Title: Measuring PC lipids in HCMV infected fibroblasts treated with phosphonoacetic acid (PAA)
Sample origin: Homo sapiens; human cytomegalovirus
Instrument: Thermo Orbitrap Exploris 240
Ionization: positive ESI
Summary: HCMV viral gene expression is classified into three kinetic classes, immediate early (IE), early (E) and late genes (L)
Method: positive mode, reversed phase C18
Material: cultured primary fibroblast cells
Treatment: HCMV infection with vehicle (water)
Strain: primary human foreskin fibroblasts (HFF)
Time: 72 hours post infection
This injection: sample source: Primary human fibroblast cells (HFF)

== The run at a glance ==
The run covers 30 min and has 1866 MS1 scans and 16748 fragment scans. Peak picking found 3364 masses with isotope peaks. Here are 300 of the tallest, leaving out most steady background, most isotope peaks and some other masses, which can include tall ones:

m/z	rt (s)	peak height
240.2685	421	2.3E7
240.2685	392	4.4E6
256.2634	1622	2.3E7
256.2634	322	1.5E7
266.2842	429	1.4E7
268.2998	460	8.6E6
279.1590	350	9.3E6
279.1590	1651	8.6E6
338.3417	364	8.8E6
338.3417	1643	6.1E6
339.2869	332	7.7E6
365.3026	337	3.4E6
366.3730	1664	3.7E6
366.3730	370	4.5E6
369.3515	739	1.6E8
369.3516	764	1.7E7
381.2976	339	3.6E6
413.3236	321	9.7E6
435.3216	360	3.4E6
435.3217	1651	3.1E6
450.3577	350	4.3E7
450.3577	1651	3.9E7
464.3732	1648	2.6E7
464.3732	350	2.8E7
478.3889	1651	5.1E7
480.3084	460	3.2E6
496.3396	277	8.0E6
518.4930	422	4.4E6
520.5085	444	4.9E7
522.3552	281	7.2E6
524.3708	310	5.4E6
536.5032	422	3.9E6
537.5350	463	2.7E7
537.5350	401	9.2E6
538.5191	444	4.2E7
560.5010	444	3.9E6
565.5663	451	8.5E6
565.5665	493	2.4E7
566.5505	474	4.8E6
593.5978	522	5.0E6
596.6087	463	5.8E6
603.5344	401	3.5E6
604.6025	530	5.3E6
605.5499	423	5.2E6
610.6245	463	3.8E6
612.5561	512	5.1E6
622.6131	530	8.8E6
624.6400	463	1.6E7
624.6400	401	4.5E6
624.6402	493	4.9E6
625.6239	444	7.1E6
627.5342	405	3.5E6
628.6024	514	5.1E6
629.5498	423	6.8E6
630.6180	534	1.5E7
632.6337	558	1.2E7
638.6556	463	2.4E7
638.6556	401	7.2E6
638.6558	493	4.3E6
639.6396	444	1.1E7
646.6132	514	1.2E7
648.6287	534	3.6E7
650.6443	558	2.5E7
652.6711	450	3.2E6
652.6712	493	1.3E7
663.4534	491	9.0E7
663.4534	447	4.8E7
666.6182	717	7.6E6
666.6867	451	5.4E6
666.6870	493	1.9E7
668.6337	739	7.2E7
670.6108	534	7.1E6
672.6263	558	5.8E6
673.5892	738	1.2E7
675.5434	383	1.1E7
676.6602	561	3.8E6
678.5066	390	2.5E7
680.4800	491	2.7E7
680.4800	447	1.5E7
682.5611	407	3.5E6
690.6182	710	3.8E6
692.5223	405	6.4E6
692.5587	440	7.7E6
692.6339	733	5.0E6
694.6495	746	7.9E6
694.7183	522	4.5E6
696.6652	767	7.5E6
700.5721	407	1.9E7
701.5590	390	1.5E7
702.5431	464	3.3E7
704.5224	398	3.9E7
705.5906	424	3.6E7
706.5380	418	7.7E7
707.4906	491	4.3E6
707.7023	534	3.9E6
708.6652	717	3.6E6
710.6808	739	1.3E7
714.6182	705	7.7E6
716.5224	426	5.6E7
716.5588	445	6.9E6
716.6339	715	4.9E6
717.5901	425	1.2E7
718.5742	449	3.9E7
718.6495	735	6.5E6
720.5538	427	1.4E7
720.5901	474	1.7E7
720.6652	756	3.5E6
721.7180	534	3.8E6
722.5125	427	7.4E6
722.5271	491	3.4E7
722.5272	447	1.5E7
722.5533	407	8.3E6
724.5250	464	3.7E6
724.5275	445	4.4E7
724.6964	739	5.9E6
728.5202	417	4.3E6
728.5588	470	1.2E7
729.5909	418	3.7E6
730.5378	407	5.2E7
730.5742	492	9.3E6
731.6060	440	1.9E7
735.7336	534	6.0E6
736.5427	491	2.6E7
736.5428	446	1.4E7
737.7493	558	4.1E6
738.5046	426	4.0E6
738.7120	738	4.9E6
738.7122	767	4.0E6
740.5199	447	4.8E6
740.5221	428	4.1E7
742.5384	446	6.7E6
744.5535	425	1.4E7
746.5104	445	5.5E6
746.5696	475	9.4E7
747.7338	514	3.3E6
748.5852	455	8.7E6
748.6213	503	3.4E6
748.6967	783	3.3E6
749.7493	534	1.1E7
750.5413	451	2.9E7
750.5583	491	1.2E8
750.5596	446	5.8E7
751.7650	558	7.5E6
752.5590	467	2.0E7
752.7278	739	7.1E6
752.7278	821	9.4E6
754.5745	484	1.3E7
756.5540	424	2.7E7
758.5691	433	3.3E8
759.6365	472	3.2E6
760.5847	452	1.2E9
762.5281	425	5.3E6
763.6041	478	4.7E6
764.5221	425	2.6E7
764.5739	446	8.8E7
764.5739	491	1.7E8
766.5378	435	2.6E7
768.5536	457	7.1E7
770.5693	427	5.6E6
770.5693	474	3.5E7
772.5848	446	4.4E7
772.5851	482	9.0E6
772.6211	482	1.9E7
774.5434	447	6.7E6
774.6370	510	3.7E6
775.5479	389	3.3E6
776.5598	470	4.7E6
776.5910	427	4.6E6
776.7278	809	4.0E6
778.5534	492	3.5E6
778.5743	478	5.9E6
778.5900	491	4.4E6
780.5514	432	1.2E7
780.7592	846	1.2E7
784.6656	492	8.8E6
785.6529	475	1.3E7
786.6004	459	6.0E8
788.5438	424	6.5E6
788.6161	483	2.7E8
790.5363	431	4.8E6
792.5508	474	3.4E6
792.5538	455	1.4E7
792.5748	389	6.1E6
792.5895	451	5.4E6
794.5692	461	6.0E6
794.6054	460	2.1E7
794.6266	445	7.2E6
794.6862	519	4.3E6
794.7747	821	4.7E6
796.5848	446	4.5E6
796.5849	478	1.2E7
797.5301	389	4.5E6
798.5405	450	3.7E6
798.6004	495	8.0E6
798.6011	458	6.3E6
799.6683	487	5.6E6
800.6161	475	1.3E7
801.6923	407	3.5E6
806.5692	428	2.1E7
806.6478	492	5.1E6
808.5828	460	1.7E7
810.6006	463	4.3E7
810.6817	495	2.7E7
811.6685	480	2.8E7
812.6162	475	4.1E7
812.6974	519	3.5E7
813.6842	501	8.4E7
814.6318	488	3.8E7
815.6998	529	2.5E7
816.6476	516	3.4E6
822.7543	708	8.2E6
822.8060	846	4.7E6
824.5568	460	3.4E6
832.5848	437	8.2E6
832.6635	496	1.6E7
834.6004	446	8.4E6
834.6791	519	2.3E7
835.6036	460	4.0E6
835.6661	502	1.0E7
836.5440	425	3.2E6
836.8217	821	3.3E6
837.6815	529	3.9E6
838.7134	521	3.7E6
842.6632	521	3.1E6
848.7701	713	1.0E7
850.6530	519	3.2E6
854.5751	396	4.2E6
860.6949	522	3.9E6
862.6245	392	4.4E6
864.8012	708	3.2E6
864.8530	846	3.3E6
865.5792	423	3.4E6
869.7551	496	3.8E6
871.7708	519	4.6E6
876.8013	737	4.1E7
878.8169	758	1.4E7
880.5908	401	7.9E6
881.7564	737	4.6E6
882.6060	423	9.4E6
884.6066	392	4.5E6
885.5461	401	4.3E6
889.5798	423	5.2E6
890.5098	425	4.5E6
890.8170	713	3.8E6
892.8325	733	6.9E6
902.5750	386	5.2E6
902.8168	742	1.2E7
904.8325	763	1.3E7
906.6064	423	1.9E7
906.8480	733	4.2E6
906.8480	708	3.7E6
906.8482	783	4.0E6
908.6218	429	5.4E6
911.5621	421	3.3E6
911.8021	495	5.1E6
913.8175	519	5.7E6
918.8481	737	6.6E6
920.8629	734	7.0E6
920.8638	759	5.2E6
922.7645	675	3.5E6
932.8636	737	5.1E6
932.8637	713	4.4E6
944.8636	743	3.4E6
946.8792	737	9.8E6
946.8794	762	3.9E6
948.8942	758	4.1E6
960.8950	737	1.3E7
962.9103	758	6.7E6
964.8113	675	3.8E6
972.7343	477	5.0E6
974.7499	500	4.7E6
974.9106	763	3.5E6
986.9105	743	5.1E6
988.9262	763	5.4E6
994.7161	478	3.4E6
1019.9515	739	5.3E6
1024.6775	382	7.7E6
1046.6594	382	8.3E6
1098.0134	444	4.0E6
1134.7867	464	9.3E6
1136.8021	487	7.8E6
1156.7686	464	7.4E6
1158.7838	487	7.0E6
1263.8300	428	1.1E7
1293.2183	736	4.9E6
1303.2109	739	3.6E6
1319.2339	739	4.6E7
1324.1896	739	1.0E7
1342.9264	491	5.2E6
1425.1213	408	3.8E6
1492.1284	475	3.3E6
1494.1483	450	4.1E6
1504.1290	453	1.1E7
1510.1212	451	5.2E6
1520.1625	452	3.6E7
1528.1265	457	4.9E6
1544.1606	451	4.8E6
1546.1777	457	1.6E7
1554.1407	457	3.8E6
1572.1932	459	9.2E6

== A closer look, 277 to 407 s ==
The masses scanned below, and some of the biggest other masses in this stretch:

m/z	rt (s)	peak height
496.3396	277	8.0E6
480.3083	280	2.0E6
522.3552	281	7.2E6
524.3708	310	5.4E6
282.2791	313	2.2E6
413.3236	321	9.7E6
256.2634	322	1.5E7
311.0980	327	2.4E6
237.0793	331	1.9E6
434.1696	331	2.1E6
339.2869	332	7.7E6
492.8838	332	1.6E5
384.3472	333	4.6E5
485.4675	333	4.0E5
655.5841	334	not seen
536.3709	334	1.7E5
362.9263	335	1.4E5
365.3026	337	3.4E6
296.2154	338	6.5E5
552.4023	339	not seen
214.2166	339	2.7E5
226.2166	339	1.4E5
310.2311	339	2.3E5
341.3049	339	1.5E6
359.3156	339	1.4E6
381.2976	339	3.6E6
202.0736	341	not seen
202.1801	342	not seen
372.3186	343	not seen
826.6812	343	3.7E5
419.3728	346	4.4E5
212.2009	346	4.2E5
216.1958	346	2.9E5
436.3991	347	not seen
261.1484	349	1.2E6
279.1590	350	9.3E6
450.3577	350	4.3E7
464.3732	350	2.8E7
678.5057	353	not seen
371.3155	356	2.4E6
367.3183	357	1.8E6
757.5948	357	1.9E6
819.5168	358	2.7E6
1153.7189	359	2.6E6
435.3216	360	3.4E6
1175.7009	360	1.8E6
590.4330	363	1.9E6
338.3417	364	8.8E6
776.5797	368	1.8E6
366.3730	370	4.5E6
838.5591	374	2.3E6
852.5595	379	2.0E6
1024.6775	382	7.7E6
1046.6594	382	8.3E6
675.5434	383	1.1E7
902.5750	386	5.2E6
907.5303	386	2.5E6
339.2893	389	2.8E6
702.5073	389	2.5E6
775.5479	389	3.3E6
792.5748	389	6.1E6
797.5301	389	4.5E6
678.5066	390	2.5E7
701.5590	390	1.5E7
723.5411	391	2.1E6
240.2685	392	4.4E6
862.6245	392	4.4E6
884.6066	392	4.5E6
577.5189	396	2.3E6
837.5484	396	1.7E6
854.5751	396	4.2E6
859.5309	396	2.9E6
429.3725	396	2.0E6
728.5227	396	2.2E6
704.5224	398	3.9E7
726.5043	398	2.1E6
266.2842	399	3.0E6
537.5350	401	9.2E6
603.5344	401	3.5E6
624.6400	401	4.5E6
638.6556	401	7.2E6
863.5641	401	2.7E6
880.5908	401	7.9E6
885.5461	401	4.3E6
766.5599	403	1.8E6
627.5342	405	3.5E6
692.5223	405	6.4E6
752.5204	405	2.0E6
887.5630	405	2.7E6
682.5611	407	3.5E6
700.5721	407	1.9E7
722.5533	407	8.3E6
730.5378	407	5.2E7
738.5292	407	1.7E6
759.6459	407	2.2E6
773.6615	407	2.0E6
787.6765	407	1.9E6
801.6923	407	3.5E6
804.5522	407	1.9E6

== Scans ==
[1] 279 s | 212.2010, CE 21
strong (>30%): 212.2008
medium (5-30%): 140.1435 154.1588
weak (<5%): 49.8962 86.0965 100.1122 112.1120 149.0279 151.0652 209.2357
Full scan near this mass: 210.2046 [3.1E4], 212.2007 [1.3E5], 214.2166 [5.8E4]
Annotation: The ion is C13H26NO+. (p = 0.98).
Assigned peaks: 212.2008: C13H26NO+ (precursor); 154.1588: C10H20N+ (loss of C3H6O); 140.1435: C9H18N+ (loss of C4H8O); 112.1120: C7H14N+ (loss of C6H12O); 100.1122: C6H14N+ (loss of C7H12O); 86.0965: C5H12N+ (loss of C8H14O)

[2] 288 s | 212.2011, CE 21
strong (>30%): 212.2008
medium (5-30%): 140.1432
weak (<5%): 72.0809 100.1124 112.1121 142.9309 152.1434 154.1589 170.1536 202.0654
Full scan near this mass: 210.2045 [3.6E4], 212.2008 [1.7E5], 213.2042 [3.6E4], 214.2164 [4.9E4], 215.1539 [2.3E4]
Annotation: The ion is C13H26NO+. (p = 0.99).
Assigned peaks: 212.2008: C13H26NO+ (precursor); 170.1536: C10H20NO+ (loss of C3H6); 154.1589: C10H20N+ (loss of C3H6O); 152.1434: C10H18N+ (loss of C3H8O); 140.1432: C9H18N+ (loss of C4H8O); 112.1121: C7H14N+ (loss of C6H12O); 100.1124: C6H14N+ (loss of C7H12O); 72.0809: C4H10N+ (loss of C9H16O)

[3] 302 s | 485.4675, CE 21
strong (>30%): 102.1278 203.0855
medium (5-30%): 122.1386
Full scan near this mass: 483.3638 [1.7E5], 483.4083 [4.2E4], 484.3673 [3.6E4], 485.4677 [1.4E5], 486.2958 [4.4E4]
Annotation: Tentative composition C29H61N2O3+. This scan alone may not settle the call.

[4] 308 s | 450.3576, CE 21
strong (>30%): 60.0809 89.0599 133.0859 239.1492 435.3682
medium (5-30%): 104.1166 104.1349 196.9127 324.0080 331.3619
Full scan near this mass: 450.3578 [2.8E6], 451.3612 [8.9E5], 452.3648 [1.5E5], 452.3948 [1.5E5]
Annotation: The ion is C27H48NO4+. This scan alone may not settle the call.

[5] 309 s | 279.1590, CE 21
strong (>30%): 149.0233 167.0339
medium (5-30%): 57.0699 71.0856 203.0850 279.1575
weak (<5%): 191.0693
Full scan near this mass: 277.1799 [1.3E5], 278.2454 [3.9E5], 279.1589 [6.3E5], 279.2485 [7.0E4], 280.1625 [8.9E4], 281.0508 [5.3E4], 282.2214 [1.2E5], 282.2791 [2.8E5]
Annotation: Tentatively MEHP, CCCCC(CC)COC(=O)c1ccccc1C(=O)O (C16H22O4, [M+H]+). (p = 0.67). Class: Benzene and substituted derivatives.
Candidates for C16H22O4 [M+H]+, with the chance of each: MEHP, CCCCC(CC)COC(=O)c1ccccc1C(=O)O, p=67%; Octyl hydrogen phthalate, CCCCCCCCOC(=O)c1ccccc1C(=O)O, p=4%; other, p=29%
Assigned peaks: 279.1575: C16H23O4+ (precursor); 167.0339: C8H7O4+ (loss of C8H16); 149.0233: C8H5O3+ (loss of C8H18O); 71.0856: C5H11+; 57.0699: C4H9+

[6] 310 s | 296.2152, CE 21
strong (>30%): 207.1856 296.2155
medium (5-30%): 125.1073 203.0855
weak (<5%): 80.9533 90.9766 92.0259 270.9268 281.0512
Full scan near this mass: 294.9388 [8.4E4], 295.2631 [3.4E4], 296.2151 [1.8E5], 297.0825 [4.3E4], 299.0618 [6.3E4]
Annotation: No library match. Ranked ion formulas (unconfirmed): C16H30N3S+, score 0.50.

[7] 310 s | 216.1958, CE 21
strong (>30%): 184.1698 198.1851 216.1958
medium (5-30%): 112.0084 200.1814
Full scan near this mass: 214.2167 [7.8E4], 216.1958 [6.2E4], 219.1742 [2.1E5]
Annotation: Ion C12H26NO2+, likely [M+H]+ of C12H25NO2; structure open. (p = 0.88).
Assigned peaks: 216.1958: C12H26NO2+ (precursor); 198.1851: C12H24NO+ (loss of H2O); 184.1698: C11H22NO+ (loss of CH4O)

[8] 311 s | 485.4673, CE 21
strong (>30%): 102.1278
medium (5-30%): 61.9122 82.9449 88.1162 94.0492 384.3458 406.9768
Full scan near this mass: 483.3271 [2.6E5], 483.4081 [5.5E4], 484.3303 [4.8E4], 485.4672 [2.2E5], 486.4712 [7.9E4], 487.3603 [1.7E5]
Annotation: Tentative composition C29H61N2O3+. This scan alone may not settle the call. (p = 0.70).
Assigned peaks: 102.1278: C6H16N+; 94.0492: C2H8NO3+

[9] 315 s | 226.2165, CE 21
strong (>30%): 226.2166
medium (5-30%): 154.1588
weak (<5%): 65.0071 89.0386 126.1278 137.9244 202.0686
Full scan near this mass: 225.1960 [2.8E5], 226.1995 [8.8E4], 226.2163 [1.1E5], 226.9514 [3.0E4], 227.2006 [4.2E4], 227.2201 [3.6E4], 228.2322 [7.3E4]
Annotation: Tentative composition C14H28NO+. (p = 0.77).
Assigned peaks: 226.2166: C14H28NO+ (precursor); 154.1588: C10H20N+ (loss of C4H8O); 126.1278: C8H16N+ (loss of C6H12O)

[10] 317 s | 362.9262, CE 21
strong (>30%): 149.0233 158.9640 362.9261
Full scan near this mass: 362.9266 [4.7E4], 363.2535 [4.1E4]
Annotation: Likely salt cluster ion. This scan alone may not settle the call. (p = 0.94)

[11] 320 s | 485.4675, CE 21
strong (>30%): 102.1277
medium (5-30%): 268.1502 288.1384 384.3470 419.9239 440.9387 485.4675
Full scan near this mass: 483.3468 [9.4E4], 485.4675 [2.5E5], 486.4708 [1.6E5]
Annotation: Tentative composition C29H61N2O3+. This scan alone may not settle the call. (p = 0.70).
Assigned peaks: 485.4675: C29H61N2O3+ (precursor); 384.3470: C23H46NO3+ (loss of C6H15N); 102.1277: C6H16N+

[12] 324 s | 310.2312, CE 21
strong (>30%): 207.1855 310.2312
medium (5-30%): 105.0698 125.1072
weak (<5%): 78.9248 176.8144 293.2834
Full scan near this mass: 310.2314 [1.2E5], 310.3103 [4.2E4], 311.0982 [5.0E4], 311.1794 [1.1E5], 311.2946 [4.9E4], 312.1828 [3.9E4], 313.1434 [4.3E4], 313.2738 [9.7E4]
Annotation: Ion C17H32N3S+, likely [M+H]+ of C17H31N3S; structure open. (p = 0.73).
Assigned peaks: 310.2312: C17H32N3S+ (precursor); 207.1855: C13H23N2+ (loss of C4H9NS); 125.1072: C7H13N2+ (loss of C10H19NS); 105.0698: C8H9+

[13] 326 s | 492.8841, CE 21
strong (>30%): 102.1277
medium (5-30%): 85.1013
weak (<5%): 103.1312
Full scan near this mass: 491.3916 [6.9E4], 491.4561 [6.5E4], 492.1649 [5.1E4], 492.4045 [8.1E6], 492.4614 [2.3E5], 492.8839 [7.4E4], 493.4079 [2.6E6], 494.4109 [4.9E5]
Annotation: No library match. No formula scored well. The spectrum may be mixed.

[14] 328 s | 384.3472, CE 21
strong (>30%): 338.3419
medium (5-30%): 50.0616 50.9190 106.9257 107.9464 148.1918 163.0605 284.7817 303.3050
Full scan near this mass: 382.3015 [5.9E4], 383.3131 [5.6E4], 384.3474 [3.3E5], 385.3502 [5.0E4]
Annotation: Appears at about the same time as scan 11, whose fragments include this mass, so it may be a piece formed before the scan. From this scan alone: The ion is C23H46NO3+. (p = 0.94).
Assigned peaks: 338.3419: C22H44NO+ (loss of CH2O2); 303.3050: C22H39+

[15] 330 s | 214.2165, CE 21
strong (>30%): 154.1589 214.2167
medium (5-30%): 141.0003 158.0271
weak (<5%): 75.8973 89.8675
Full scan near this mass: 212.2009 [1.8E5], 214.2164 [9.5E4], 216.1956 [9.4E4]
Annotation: Ion C13H28NO+, likely [M+H]+ of C13H27NO; structure open. (p = 0.94).
Assigned peaks: 214.2167: C13H28NO+ (precursor); 154.1589: C10H20N+ (loss of C3H8O)

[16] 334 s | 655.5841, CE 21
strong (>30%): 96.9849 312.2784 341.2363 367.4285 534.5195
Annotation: The ion is C38H80NaO6+. This ion alone may not settle the call.

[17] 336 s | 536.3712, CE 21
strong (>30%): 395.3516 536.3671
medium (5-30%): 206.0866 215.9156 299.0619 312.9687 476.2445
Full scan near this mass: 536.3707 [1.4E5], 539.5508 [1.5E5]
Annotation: lysophosphatidylethanolamine; LPE 22:1; C27H54NO7P; [M+H]+.
Assigned peaks: 536.3671: C27H55NO7P+ (precursor); 395.3516: C25H47O3+ (loss of C2H8NO4P)

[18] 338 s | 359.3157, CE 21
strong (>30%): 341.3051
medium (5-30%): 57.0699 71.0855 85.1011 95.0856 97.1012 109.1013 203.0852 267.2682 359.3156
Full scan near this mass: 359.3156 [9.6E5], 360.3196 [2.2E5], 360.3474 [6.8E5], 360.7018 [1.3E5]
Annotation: C21H42O4, [M+H]+: MG 18:0 or an isomer (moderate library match). Class: monoacylglycerol.
Assigned peaks: 359.3156: C21H43O4+ (precursor); 341.3051: C21H41O3+ (loss of H2O); 267.2682: C18H35O+ (loss of C3H8O3); 109.1013: C8H13+; 97.1012: C7H13+; 95.0856: C7H11+; 85.1011: C6H13+; 71.0855: C5H11+; 57.0699: C4H9+

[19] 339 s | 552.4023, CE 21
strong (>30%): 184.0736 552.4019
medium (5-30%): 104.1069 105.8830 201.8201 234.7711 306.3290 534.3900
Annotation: Fragments are those of a lysophosphatidylcholine. Mass fits LPC 20:0, C28H58NO7P, as [M+H]+.
Assigned peaks: 552.4019: C28H59NO7P+ (precursor); 184.0736: C5H15NO4P+; 104.1069: C5H14NO+

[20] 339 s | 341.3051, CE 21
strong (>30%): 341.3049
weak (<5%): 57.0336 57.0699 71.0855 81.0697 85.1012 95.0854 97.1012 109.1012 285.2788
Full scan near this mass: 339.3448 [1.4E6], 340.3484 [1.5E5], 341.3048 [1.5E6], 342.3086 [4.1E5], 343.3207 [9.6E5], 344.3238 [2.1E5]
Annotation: Appears at about the same time as scan 18, and together they fit one molecule, C21H42O4, as [M+H]+ there and [M+H-H2O]+ here. That would make the ion C21H41O3+.
Assigned peaks: 341.3049: C21H41O3+ (precursor); 285.2788: C18H37O2+ (loss of C3H4O); 109.1012: C8H13+; 97.1012: C7H13+; 95.0854: C7H11+; 85.1012: C6H13+; 81.0697: C6H9+; 71.0855: C5H11+; 57.0699: C4H9+; 57.0336: C3H5O+

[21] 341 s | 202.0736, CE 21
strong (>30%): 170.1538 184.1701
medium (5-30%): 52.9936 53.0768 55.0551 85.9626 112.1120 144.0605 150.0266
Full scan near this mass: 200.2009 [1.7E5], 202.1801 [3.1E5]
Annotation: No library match. No formula scored well.

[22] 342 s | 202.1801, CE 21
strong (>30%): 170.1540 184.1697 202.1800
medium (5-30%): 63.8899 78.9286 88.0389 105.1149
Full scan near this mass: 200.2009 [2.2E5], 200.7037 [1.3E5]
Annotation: Ion C11H24NO2+, likely [M+H]+ of C11H23NO2; structure open. (p = 0.96).
Candidates for C11H23NO2 [M+H]+, with the chance of each: 11-aminoundecanoicacid, NCCCCCCCCCCC(=O)O, p=20%; other, p=80%
Assigned peaks: 202.1800: C11H24NO2+ (precursor); 184.1697: C11H22NO+ (loss of H2O); 170.1540: C10H20NO+ (loss of CH4O); 88.0389: C3H6NO2+ (loss of C8H18)

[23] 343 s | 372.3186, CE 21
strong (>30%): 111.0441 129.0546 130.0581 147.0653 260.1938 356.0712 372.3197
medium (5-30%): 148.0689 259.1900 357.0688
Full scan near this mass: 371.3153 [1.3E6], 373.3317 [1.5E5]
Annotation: The ion is C22H43O4+. The selected precursor is its M+1 isotope peak.

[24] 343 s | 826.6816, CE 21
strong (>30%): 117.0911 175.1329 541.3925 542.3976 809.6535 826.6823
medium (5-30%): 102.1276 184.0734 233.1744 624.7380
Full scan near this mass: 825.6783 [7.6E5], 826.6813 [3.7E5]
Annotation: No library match. No formula scored well. Mass differences fit NH3 to 809.6535.

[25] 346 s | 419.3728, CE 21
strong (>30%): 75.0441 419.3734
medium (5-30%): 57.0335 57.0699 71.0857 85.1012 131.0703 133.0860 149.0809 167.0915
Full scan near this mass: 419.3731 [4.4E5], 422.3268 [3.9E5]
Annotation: The ion is C24H51O5+. (p = 0.93). Class: Glycerolipids.
Assigned peaks: 419.3734: C24H51O5+ (precursor); 167.0915: C6H15O5+; 149.0809: C6H13O4+; 131.0703: C6H11O3+; 85.1012: C6H13+; 75.0441: C3H7O2+; 71.0857: C5H11+; 57.0699: C4H9+; 57.0335: C3H5O+

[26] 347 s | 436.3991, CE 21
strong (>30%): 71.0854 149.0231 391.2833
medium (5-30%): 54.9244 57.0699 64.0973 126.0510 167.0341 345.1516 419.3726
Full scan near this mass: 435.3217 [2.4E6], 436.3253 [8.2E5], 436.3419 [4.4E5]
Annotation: Tentative composition C24H54NO5+. This ion alone may not settle the call.

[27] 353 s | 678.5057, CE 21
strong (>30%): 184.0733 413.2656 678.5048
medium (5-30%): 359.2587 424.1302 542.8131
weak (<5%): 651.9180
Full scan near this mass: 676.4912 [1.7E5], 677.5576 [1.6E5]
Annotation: Fragments are those of a phosphatidylcholine. Mass fits PC 28:0, C36H72NO8P, as [M+H]+. Only the total of carbons and double bonds is known.
Assigned peaks: 678.5048: C36H73NO8P+ (precursor); 413.2656: C19H42O7P+; 359.2587: C23H35O3+; 184.0733: C5H15NO4P+

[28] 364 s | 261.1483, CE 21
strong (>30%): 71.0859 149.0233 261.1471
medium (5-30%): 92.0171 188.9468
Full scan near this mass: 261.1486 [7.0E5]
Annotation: Ion C16H21O3+, likely [M+H]+ of C16H20O3; structure open. (p = 0.71). Class: Benzene and substituted derivatives.
Candidates for C16H22O4 [M+H-H2O]+, with the chance of each: MEHP, CCCCC(CC)COC(=O)c1ccccc1C(=O)O, p=11%; other, p=89%
Assigned peaks: 261.1471: C16H21O3+ (precursor); 149.0233: C8H5O3+ (loss of C8H16); 71.0859: C5H11+ (loss of C11H10O3)

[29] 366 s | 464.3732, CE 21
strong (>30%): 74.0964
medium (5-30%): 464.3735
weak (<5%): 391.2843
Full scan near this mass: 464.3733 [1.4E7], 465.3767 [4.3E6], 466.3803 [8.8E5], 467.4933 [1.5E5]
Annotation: Tentative composition C28H50NO4+. (p = 0.78).
Assigned peaks: 464.3735: C28H50NO4+ (precursor); 74.0964: C4H12N+

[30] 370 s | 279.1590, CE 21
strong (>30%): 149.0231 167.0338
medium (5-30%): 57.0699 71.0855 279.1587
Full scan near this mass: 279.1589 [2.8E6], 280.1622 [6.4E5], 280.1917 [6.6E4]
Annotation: Tentatively MEHP, CCCCC(CC)COC(=O)c1ccccc1C(=O)O (C16H22O4, [M+H]+). (p = 0.67). Class: Benzene and substituted derivatives.
Candidates for C16H22O4 [M+H]+, with the chance of each: MEHP, CCCCC(CC)COC(=O)c1ccccc1C(=O)O, p=67%; Octyl hydrogen phthalate, CCCCCCCCOC(=O)c1ccccc1C(=O)O, p=4%; other, p=29%
Assigned peaks: 279.1587: C16H23O4+ (precursor); 167.0338: C8H7O4+ (loss of C8H16); 149.0231: C8H5O3+ (loss of C8H18O); 71.0855: C5H11+; 57.0699: C4H9+

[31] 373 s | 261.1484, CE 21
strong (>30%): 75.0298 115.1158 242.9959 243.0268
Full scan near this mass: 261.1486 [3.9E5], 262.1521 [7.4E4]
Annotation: Tentative composition C16H21O3+. This scan alone may not settle the call.

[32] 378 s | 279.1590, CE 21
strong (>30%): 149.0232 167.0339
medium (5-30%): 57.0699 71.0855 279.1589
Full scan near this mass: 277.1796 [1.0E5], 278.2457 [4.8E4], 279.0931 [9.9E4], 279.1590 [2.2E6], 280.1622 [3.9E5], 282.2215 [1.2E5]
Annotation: The ion is C16H23O4+. (p = 1.00). Class: Benzene and substituted derivatives.
Assigned peaks: 279.1589: C16H23O4+ (precursor); 167.0339: C8H7O4+ (loss of C8H16); 149.0232: C8H5O3+ (loss of C8H18O); 71.0855: C5H11+; 57.0699: C4H9+

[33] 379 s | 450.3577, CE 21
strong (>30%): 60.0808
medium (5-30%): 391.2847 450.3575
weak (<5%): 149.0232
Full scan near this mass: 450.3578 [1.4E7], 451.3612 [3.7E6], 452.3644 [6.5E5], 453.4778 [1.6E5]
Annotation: The ion is C27H48NO4+. (p = 0.97).
Assigned peaks: 450.3575: C27H48NO4+ (precursor); 391.2847: C24H39O4+ (loss of C3H9N); 149.0232: C8H5O3+; 60.0808: C3H10N+

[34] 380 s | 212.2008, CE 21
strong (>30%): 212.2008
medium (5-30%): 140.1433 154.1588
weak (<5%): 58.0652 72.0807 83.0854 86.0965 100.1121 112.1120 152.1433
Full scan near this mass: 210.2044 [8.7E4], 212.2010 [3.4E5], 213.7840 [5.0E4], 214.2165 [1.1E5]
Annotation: The ion is C13H26NO+. (p = 0.99).
Assigned peaks: 212.2008: C13H26NO+ (precursor); 154.1588: C10H20N+ (loss of C3H6O); 152.1433: C10H18N+ (loss of C3H8O); 140.1433: C9H18N+ (loss of C4H8O); 112.1120: C7H14N+ (loss of C6H12O); 100.1121: C6H14N+ (loss of C7H12O); 86.0965: C5H12N+ (loss of C8H14O); 83.0854: C6H11+ (loss of C7H15NO); 72.0807: C4H10N+ (loss of C9H16O); 58.0652: C3H8N+ (loss of C10H18O)

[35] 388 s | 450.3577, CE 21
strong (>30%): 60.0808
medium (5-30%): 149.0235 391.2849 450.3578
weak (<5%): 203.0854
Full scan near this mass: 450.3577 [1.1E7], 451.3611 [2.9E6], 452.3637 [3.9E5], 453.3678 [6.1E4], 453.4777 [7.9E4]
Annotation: The ion is C27H48NO4+. (p = 0.97).
Assigned peaks: 450.3578: C27H48NO4+ (precursor); 391.2849: C24H39O4+ (loss of C3H9N); 149.0235: C8H5O3+; 60.0808: C3H10N+

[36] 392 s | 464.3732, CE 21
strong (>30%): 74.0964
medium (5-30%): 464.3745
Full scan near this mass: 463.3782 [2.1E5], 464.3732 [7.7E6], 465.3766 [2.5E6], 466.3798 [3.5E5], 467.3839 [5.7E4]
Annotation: Tentative composition C28H50NO4+. (p = 0.78).
Assigned peaks: 464.3745: C28H50NO4+ (precursor); 74.0964: C4H12N+

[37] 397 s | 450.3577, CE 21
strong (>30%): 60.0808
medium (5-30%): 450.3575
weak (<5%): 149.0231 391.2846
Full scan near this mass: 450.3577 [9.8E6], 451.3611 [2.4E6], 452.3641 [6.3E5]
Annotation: The ion is C27H48NO4+. (p = 0.97).
Assigned peaks: 450.3575: C27H48NO4+ (precursor); 391.2846: C24H39O4+ (loss of C3H9N); 149.0231: C8H5O3+; 60.0808: C3H10N+

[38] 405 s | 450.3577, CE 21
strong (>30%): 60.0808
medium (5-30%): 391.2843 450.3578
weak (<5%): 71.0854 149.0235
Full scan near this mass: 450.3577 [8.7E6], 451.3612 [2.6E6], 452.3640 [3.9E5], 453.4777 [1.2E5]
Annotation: The ion is C27H48NO4+. (p = 0.97).
Assigned peaks: 450.3578: C27H48NO4+ (precursor); 391.2843: C24H39O4+ (loss of C3H9N); 60.0808: C3H10N+

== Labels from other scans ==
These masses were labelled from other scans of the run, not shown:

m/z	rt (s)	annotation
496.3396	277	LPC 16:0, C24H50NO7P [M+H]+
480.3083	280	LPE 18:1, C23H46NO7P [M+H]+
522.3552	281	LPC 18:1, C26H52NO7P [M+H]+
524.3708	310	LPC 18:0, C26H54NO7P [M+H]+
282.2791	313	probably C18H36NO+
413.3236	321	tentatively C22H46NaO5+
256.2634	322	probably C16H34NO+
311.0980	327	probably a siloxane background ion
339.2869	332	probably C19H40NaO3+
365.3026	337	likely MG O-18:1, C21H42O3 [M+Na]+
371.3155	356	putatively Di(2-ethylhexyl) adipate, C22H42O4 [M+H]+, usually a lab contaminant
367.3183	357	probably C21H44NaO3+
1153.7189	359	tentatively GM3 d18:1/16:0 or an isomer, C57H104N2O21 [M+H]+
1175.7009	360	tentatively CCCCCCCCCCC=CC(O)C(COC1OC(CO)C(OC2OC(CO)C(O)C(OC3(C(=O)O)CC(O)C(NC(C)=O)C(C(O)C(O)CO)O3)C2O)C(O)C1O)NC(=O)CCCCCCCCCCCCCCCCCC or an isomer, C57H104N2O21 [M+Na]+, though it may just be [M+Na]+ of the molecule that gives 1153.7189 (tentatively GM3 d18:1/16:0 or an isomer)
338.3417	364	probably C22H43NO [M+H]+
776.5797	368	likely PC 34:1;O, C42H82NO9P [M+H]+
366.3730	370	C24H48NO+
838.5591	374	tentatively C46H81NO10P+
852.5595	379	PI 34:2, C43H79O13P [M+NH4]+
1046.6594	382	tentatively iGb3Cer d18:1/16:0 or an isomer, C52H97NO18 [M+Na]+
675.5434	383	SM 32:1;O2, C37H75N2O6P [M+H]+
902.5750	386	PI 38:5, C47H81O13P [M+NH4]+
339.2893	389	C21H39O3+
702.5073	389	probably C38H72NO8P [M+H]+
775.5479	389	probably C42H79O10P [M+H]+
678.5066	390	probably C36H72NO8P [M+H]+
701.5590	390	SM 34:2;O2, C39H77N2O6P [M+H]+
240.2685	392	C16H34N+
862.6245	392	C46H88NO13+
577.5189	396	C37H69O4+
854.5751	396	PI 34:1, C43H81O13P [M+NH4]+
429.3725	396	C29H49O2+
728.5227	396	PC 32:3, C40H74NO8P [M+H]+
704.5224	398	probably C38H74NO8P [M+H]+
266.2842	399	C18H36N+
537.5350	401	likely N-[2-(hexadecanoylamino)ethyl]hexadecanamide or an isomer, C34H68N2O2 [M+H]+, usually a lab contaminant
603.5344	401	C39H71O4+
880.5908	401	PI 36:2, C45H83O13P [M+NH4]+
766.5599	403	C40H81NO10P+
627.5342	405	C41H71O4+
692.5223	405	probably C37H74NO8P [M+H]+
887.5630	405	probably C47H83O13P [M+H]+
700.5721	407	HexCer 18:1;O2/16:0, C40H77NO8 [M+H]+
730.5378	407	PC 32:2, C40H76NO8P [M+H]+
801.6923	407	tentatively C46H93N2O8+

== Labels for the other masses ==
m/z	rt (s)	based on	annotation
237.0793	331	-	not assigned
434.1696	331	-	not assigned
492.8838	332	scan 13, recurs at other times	not assigned (perhaps background, or a peak's tail)
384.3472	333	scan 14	C23H46NO3+
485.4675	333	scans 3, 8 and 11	tentatively C29H61N2O3+
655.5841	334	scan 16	probably C38H80NaO6+ (not in the survey scan, so doubtful)
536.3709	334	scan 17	LPE 22:1, C27H54NO7P [M+H]+
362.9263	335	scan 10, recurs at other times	probably a salt cluster ion (perhaps background, or a peak's tail)
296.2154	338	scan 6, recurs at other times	not assigned (perhaps background, or a peak's tail)
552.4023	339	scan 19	LPC 20:0, C28H58NO7P [M+H]+ (not in the survey scan, so doubtful)
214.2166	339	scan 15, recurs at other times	probably C13H27NO [M+H]+ (perhaps background, or a peak's tail)
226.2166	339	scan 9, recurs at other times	tentatively C14H28NO+ (perhaps background, or a peak's tail)
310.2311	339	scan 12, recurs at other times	probably C17H31N3S [M+H]+ (perhaps background, or a peak's tail)
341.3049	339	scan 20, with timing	probably [M+H-H2O]+ of the molecule that gives 359.3156 (tentatively MG 18:0 or an isomer)
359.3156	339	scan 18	tentatively MG 18:0 or an isomer, C21H42O4 [M+H]+
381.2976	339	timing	probably [M+Na]+ of the molecule that gives 359.3156 (tentatively MG 18:0 or an isomer)
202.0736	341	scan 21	not assigned
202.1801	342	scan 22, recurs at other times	probably C11H23NO2 [M+H]+ (not in the survey scan, so doubtful) (perhaps background, or a peak's tail)
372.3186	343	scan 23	perhaps an isotope peak of C22H43O4+ (not in the survey scan, so doubtful)
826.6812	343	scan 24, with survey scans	probably an isotope peak of 825.6772
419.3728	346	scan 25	C24H51O5+
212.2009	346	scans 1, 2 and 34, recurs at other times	C13H26NO+ (perhaps background, or a peak's tail)
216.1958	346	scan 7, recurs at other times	probably C12H25NO2 [M+H]+ (perhaps background, or a peak's tail)
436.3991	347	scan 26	tentatively C24H54NO5+ (not in the survey scan, so doubtful)
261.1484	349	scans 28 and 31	probably C16H20O3 [M+H]+
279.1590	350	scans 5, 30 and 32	tentatively MEHP, C16H22O4 [M+H]+, usually a lab contaminant
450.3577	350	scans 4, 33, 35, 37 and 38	probably C27H48NO4+
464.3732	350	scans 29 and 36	tentatively C28H50NO4+
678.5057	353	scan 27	PC 28:0, C36H72NO8P [M+H]+ (not in the survey scan, so doubtful)
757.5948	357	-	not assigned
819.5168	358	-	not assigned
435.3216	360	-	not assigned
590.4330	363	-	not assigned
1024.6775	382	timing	probably [M+H]+ of the molecule that gives 1046.6594 (tentatively iGb3Cer d18:1/16:0 or an isomer)
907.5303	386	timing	probably [M+Na]+ of the molecule that gives 902.5750 (PI 38:5)
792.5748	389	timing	probably [M+NH4]+ of the molecule that gives 775.5479 (C42H79O10P)
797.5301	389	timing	probably [M+Na]+ of the molecule that gives 775.5479 (C42H79O10P)
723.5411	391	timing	probably [M+Na]+ of the molecule that gives 701.5590 (SM 34:2;O2)
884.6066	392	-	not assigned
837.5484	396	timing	probably [M+H]+ of the molecule that gives 854.5751 (PI 34:1)
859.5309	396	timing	probably [M+Na]+ of the molecule that gives 854.5751 (PI 34:1)
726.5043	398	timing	probably [M+Na]+ of the molecule that gives 704.5224 (C38H74NO8P)
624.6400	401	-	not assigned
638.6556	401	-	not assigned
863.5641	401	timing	probably [M+H]+ of the molecule that gives 880.5908 (PI 36:2)
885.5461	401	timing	probably [M+Na]+ of the molecule that gives 880.5908 (PI 36:2)
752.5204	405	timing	probably [M+Na]+ of the molecule that gives 730.5378 (PC 32:2)
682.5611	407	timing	probably [M+H-H2O]+ of the molecule that gives 700.5721 (HexCer 18:1;O2/16:0)
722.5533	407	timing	probably [M+Na]+ of the molecule that gives 700.5721 (HexCer 18:1;O2/16:0)
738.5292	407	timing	probably [M+K]+ of the molecule that gives 700.5721 (HexCer 18:1;O2/16:0)
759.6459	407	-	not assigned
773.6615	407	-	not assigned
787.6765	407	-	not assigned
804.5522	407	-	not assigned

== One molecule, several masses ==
- At 339 s, 3 masses probably come from one molecule, tentatively MG 18:0 or an isomer (C21H42O4): 359.3156 [M+H]+, 381.2976 [M+Na]+ and 341.3049 [M+H-H2O]+.
- At 382 s, 2 masses probably come from one molecule, tentatively iGb3Cer d18:1/16:0 or an isomer (C52H97NO18): 1046.6594 [M+Na]+ and 1024.6775 [M+H]+.
- At 386 s, 2 masses probably come from one molecule, PI 38:5 (C47H81O13P): 902.5750 [M+NH4]+ and 907.5303 [M+Na]+.
- At 389 s, 3 masses probably come from one molecule, C42H79O10P: 775.5479 [M+H]+, 797.5301 [M+Na]+ and 792.5748 [M+NH4]+.
- At 390 s, 2 masses probably come from one molecule, SM 34:2;O2 (C39H77N2O6P): 701.5590 [M+H]+ and 723.5411 [M+Na]+.
- At 396 s, 3 masses probably come from one molecule, PI 34:1 (C43H81O13P): 854.5751 [M+NH4]+, 837.5484 [M+H]+ and 859.5309 [M+Na]+.
- At 398 s, 2 masses probably come from one molecule, C38H74NO8P: 704.5224 [M+H]+ and 726.5043 [M+Na]+.
- At 401 s, 3 masses probably come from one molecule, PI 36:2 (C45H83O13P): 880.5908 [M+NH4]+, 863.5641 [M+H]+ and 885.5461 [M+Na]+.
- At 407 s, 2 masses probably come from one molecule, PC 32:2 (C40H76NO8P): 730.5378 [M+H]+ and 752.5204 [M+Na]+.
- At 407 s, 4 masses probably come from one molecule, HexCer 18:1;O2/16:0 (C40H77NO8): 700.5721 [M+H]+, 722.5533 [M+Na]+, 738.5292 [M+K]+ and 682.5611 [M+H-H2O]+.